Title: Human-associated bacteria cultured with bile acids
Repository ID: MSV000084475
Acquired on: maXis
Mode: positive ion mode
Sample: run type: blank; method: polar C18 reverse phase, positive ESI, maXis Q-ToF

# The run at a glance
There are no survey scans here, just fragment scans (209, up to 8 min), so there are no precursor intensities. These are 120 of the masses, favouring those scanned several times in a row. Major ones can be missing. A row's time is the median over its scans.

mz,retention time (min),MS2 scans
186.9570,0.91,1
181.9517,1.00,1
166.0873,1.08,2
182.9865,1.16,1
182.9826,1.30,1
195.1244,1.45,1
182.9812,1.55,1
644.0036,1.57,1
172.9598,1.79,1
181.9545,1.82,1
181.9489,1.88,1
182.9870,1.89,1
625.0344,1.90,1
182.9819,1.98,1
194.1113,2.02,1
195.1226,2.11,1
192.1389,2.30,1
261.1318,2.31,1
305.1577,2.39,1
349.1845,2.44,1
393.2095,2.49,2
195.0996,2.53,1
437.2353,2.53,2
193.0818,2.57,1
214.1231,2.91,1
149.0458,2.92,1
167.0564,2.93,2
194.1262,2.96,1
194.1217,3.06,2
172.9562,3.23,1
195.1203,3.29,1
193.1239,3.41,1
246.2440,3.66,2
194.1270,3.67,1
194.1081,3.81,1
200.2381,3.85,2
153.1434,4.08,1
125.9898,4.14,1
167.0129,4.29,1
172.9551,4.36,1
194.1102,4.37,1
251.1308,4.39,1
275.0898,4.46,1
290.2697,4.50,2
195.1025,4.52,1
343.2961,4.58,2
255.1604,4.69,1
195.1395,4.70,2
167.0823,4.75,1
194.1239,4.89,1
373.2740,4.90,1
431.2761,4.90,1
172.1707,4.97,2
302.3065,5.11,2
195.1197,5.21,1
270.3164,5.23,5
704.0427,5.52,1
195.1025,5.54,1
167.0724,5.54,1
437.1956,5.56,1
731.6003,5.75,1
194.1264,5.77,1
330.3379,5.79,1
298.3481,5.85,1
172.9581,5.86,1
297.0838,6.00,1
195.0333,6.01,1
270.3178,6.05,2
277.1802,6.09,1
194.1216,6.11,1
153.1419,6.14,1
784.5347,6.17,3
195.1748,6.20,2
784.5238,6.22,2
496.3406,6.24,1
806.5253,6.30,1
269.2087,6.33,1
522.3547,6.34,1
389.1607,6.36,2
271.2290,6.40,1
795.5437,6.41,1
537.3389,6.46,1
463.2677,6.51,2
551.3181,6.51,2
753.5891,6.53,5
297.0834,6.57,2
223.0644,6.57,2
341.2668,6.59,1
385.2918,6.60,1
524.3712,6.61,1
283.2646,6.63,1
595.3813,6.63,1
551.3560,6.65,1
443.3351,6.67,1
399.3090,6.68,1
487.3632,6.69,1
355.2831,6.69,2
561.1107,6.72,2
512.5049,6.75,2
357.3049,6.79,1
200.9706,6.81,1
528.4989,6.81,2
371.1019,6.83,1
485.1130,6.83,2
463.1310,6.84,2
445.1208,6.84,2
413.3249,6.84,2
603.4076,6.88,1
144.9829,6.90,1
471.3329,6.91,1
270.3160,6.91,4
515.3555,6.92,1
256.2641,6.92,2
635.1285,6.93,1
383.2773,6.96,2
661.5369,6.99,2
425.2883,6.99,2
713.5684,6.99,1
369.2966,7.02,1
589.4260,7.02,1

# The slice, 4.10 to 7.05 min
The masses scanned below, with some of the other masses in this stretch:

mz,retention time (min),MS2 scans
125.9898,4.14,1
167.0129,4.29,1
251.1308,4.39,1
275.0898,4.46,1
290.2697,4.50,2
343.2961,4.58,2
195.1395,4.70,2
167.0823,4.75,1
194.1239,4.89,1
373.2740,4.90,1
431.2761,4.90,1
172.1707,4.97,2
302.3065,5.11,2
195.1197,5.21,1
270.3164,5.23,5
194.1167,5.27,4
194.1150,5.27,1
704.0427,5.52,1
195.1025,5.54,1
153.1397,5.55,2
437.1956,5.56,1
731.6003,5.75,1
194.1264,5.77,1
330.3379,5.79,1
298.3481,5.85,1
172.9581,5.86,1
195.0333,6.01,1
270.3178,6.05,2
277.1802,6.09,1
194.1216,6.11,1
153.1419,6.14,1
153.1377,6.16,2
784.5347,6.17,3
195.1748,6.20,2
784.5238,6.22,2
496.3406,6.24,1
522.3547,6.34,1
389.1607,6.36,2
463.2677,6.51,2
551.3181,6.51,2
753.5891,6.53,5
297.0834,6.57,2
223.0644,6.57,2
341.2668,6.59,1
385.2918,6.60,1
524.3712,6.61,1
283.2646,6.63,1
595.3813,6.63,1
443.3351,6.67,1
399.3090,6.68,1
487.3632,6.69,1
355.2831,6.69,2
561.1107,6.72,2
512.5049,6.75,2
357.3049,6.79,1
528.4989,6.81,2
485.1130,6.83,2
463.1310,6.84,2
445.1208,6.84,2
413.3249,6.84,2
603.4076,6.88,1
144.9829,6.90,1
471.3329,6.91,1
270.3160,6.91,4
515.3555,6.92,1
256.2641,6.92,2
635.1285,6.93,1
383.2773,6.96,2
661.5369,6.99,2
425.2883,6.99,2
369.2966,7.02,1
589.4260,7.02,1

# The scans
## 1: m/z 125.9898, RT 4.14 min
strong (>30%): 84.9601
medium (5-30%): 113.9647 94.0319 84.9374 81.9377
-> Likely inorganic or metal-containing ion.

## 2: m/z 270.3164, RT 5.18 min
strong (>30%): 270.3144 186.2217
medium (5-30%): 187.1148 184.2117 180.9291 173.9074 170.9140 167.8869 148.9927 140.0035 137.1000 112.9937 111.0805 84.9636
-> Tentative composition C18H40N+.
Peaks:
- 270.3144 C18H40N+ precursor
- 186.2217 C12H28N+
Possible structures for C18H39N [M+H]+ (probability):
- N,N-dimethylhexadecan-1-amine, CCCCCCCCCCCCCCCCN(C)C, p=0.07
- Octadecylamine, CCCCCCCCCCCCCCCCCCN, p=0.03
- none of these, p=0.90

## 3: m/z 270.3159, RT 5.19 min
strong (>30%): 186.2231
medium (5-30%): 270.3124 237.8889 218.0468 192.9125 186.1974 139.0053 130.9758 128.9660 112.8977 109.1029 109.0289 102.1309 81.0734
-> Tentative composition C18H40N+.

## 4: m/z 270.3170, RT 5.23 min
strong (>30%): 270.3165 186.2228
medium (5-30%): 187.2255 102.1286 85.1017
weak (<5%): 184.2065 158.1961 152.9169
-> Tentative composition C18H40N+. This scan alone may not settle the call.

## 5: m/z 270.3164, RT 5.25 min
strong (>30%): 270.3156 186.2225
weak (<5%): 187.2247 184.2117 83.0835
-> Ion formula C18H40N+; adduct and structure open. Likely class: Organonitrogen compounds. This scan alone may not settle the call.
Peaks:
- 270.3156 C18H40N+ precursor
- 186.2225 C12H28N+

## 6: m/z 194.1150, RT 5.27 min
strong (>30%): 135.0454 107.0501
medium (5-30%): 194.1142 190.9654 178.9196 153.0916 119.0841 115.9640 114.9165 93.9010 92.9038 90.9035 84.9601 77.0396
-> No annotation.

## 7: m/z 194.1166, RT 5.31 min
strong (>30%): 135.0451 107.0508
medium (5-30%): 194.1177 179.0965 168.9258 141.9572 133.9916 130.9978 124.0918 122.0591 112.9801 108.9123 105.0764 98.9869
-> Ion formula C11H16NO2+; adduct and structure open. This scan alone may not settle the call.

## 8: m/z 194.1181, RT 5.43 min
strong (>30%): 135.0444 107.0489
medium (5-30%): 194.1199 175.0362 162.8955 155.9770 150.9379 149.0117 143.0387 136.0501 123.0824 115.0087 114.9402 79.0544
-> Ion formula C11H16NO2+; adduct and structure open. This scan alone may not settle the call.
Peaks:
- 135.0444 C8H7O2+
- 107.0489 C7H7O+
- 79.0544 C6H7+
Possible structures for C11H16NO2 [M]+ (probability):
- (4-carboxyphenyl)methyl-trimethylazanium, C[N+](C)(C)Cc1ccc(C(=O)O)cc1, p=0.24
- none of these, p=0.76

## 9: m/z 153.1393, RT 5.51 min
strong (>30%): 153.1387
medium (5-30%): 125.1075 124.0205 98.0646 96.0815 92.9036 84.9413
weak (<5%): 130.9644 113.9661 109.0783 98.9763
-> Tentative composition C9H17N2+.

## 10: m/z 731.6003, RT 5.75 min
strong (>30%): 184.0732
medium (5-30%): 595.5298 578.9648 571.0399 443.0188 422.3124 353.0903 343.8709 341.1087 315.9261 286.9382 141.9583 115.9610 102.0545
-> By mass alone: 102.0545 C4H8NO2+.

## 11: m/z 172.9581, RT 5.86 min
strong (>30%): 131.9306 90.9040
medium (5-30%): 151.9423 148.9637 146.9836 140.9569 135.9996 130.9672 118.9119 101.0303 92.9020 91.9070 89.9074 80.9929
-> Likely inorganic or metal-containing ion.

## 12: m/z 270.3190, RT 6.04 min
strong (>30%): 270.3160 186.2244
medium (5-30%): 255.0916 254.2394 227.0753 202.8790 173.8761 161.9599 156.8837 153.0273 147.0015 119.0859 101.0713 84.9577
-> No confident match or formula.

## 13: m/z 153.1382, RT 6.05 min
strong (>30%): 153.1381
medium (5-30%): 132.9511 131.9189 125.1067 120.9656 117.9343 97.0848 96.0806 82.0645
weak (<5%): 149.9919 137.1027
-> Tentative composition C9H17N2+.

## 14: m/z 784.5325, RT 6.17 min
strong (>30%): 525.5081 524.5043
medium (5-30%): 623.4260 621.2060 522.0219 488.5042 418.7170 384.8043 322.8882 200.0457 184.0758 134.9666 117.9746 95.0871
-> Tentative composition C39H79NO12P+.

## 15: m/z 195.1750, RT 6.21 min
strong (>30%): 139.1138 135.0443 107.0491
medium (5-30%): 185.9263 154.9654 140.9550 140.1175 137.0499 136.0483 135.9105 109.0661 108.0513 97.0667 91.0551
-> Ion C13H23O+, likely [M+H]+ of C13H22O; structure open. Some main peaks are unassigned, so the spectrum may be mixed.

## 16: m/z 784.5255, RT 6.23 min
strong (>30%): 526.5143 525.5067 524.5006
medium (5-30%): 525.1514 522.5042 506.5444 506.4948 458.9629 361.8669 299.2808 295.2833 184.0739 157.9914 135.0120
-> A weak lead: SHexCer 33:0;O3, C39H77NO12S, [M+H]+.
Peaks:
- 524.5006 C33H66NO3+
- 506.4948 C33H64NO2+
- 157.9914 C5H4NO3S+
- 135.0120 C4H7O3S+

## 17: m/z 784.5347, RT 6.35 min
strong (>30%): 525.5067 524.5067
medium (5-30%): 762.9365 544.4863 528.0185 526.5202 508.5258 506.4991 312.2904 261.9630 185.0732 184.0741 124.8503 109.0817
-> A weak lead: PI-Cer 33:0;O3, C39H78NO12P, [M+H]+.
Peaks:
- 544.4863 C32H67NO3P+
- 526.5202 C33H68NO3+
- 312.2904 C19H38NO2+
- 184.0741 C5H15NO4P+

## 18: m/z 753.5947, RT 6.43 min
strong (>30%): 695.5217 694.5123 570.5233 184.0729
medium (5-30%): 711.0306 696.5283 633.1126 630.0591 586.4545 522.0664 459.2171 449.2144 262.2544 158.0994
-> A weak lead: SM 38:4;O2, C43H81N2O6P, [M+H]+. This scan alone may not settle the call.
Peaks:
- 696.5283 C40H75NO6P+
- 695.5217 C40H74NO6P+•
- 570.5233 C38H68NO2+
- 262.2544 C18H32N+
- 184.0729 C5H15NO4P+

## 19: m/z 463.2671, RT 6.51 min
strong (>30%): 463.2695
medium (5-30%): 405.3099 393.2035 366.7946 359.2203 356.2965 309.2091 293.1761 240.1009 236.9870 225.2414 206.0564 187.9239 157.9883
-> Tentative composition C24H40NaO7+. This scan alone may not settle the call.

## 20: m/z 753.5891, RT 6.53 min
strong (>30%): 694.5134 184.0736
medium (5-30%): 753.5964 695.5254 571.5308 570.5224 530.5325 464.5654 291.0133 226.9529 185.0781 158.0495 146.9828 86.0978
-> Tentative composition C41H83N2NaO6P+.
Peaks:
- 753.5964 C41H83N2NaO6P+ precursor
- 694.5134 C38H74NNaO6P+
- 530.5325 C36H68NO+

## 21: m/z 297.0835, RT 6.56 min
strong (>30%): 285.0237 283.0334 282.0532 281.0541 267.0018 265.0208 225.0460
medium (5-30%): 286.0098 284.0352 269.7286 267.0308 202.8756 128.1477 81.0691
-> Likely siloxane background ion. This scan alone may not settle the call.

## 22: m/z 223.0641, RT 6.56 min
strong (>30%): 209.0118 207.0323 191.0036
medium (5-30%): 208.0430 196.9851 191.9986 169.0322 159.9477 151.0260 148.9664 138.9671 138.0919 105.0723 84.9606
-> Likely metal adduct ion.

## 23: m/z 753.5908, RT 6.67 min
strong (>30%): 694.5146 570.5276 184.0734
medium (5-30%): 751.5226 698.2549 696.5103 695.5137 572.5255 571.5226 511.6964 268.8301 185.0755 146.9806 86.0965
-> Tentative composition C41H83N2NaO6P+.
Peaks:
- 695.5137 C37H73N2NaO6P+
- 694.5146 C38H74NNaO6P+
- 86.0965 C5H12N+

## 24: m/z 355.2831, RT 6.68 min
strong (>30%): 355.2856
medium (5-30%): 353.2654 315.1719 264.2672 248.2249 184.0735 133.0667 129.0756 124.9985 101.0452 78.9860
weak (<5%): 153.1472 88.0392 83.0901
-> By mass alone: 88.0392 C3H6NO2+.

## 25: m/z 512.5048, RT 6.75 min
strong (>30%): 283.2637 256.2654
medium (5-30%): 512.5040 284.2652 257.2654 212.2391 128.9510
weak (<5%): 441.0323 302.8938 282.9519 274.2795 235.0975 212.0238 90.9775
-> Ion formula C32H66NO3+; adduct and structure open. This scan alone may not settle the call.

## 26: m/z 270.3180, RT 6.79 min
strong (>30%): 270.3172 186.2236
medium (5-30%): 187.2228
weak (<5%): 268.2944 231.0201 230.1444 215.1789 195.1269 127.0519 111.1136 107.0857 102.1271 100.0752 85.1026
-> Not annotated.

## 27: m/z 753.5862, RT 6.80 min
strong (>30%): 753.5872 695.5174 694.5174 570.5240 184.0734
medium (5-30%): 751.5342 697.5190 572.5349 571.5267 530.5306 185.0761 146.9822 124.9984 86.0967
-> Tentative composition C41H83N2NaO6P+.
Peaks:
- 753.5872 C41H83N2NaO6P+ precursor
- 694.5174 C38H74NNaO6P+
- 530.5306 C36H68NO+
- 146.9822 C2H5NaO4P+
- 124.9984 C4HN2O3+
- 86.0967 C5H12N+

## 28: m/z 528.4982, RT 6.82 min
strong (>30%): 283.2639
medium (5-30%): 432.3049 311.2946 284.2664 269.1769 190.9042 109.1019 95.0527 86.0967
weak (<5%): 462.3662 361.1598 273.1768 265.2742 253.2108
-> Tentative composition C32H66NO4+. Likely class: Fatty Acyls.
Peaks:
- 311.2946 C20H39O2+
- 283.2639 C18H35O2+
- 109.1019 C8H13+
Possible structures for C32H62O4 [M+NH4]+ (probability):
- 4-tetradecanoyloxybutyl tetradecanoate, CCCCCCCCCCCCCC(=O)OCCCCOC(=O)CCCCCCCCCCCCC, p=0.05
- ethyl 12-dodecanoyloxyoctadecanoate, CCCCCCCCCCCC(=O)OC(CCCCCC)CCCCCCCCCCC(=O)OCC, p=0.05
- diundecan-6-yl decanedioate, CCCCCC(CCCCC)OC(=O)CCCCCCCCC(=O)OC(CCCCC)CCCCC, p=0.04
- 5-dodecanoyloxyoctan-4-yl dodecanoate, CCCCCCCCCCCC(=O)OC(CCC)C(CCC)OC(=O)CCCCCCCCCCC, p=0.03
- 1-undecanoyloxydecyl undecanoate, CCCCCCCCCCC(=O)OC(CCCCCCCCC)OC(=O)CCCCCCCCCC, p=0.03
- none of these, p=0.80

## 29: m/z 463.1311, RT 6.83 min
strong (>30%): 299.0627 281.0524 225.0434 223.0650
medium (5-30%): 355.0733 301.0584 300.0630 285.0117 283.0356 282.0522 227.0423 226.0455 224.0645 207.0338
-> Unassigned.

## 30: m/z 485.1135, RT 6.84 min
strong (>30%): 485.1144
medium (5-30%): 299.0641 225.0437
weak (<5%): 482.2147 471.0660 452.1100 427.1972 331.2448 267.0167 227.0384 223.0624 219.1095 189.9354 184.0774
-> Likely siloxane background ion.

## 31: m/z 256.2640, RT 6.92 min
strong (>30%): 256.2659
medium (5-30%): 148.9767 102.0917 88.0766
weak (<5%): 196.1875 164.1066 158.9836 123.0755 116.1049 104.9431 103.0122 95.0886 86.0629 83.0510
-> By mass alone: 102.0917 C5H12NO+, 88.0766 C4H10NO+.

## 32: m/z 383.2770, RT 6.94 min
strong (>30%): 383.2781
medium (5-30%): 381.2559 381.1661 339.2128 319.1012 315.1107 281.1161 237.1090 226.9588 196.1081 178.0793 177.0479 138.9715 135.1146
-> Tentative composition C22H39O5+. This scan alone may not settle the call.

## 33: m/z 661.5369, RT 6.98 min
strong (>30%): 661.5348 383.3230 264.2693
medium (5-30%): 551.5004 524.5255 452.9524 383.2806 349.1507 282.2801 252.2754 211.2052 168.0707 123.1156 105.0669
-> A weak lead: HexCer 30:1;O2, C36H69NO8, [M+NH4]+.

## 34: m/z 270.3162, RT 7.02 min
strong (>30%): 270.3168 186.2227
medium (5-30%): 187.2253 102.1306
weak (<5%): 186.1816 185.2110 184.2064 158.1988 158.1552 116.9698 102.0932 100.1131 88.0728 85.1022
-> Ion formula C18H40N+; adduct and structure open. Likely class: Organonitrogen compounds. This scan alone may not settle the call.
Peaks:
- 270.3168 C18H40N+ precursor
- 186.2227 C12H28N+
- 184.2064 C12H26N+

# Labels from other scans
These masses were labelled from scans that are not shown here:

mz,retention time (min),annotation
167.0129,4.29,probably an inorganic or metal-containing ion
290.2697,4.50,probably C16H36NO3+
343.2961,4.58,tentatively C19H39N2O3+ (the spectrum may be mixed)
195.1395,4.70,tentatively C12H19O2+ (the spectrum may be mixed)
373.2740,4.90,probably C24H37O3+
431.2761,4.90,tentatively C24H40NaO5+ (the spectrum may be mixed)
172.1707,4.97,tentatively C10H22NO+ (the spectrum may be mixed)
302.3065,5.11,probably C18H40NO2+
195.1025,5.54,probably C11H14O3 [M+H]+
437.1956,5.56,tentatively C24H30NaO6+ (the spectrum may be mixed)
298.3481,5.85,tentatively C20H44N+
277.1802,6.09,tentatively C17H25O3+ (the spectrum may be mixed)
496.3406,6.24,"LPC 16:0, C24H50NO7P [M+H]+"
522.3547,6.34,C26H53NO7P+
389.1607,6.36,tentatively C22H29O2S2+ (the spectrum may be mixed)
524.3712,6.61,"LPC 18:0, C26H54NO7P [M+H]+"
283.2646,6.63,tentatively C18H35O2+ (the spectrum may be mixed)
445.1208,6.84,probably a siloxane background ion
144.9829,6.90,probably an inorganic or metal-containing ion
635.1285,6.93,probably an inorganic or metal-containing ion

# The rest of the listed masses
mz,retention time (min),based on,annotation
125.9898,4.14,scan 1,probably an inorganic or metal-containing ion
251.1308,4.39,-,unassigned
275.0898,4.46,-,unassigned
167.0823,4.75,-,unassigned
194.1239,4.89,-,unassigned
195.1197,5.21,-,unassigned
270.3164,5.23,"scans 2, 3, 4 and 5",tentatively C18H40N+
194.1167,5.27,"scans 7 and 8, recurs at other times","probably C11H16NO2+ (perhaps background, or a peak's tail)"
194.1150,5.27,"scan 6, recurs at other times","unassigned (perhaps background, or a peak's tail)"
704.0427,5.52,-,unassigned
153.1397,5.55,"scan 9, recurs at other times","tentatively C9H17N2+ (perhaps background, or a peak's tail)"
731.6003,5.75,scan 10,unassigned
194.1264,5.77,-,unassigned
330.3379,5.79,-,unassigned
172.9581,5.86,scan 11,probably an inorganic or metal-containing ion
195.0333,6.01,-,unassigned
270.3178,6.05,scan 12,unassigned
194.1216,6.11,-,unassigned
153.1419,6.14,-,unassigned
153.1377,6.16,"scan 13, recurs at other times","tentatively C9H17N2+ (perhaps background, or a peak's tail)"
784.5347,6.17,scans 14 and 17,"tentatively PI-Cer 33:0;O3, C39H78NO12P [M+H]+"
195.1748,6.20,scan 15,probably C13H22O [M+H]+ (the spectrum may be mixed)
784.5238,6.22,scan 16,"tentatively SHexCer 33:0;O3, C39H77NO12S [M+H]+"
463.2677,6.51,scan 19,tentatively C24H40NaO7+
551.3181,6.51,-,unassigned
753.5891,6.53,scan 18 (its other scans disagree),"tentatively SM 38:4;O2, C43H81N2O6P [M+H]+"
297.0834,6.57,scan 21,probably a siloxane background ion
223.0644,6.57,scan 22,probably a metal adduct ion
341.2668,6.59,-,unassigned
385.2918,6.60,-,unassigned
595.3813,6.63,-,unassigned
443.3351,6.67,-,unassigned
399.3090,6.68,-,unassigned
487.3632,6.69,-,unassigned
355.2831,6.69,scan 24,unassigned
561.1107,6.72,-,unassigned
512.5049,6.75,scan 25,probably C32H66NO3+
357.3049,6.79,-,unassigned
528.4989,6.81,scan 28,tentatively C32H66NO4+
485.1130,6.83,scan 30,probably a siloxane background ion
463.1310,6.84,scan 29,unassigned
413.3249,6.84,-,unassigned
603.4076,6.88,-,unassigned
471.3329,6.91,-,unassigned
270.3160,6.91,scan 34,probably C18H40N+
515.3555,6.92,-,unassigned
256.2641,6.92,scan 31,unassigned
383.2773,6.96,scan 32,tentatively C22H39O5+
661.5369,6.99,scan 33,"tentatively HexCer 30:1;O2, C36H69NO8 [M+NH4]+"
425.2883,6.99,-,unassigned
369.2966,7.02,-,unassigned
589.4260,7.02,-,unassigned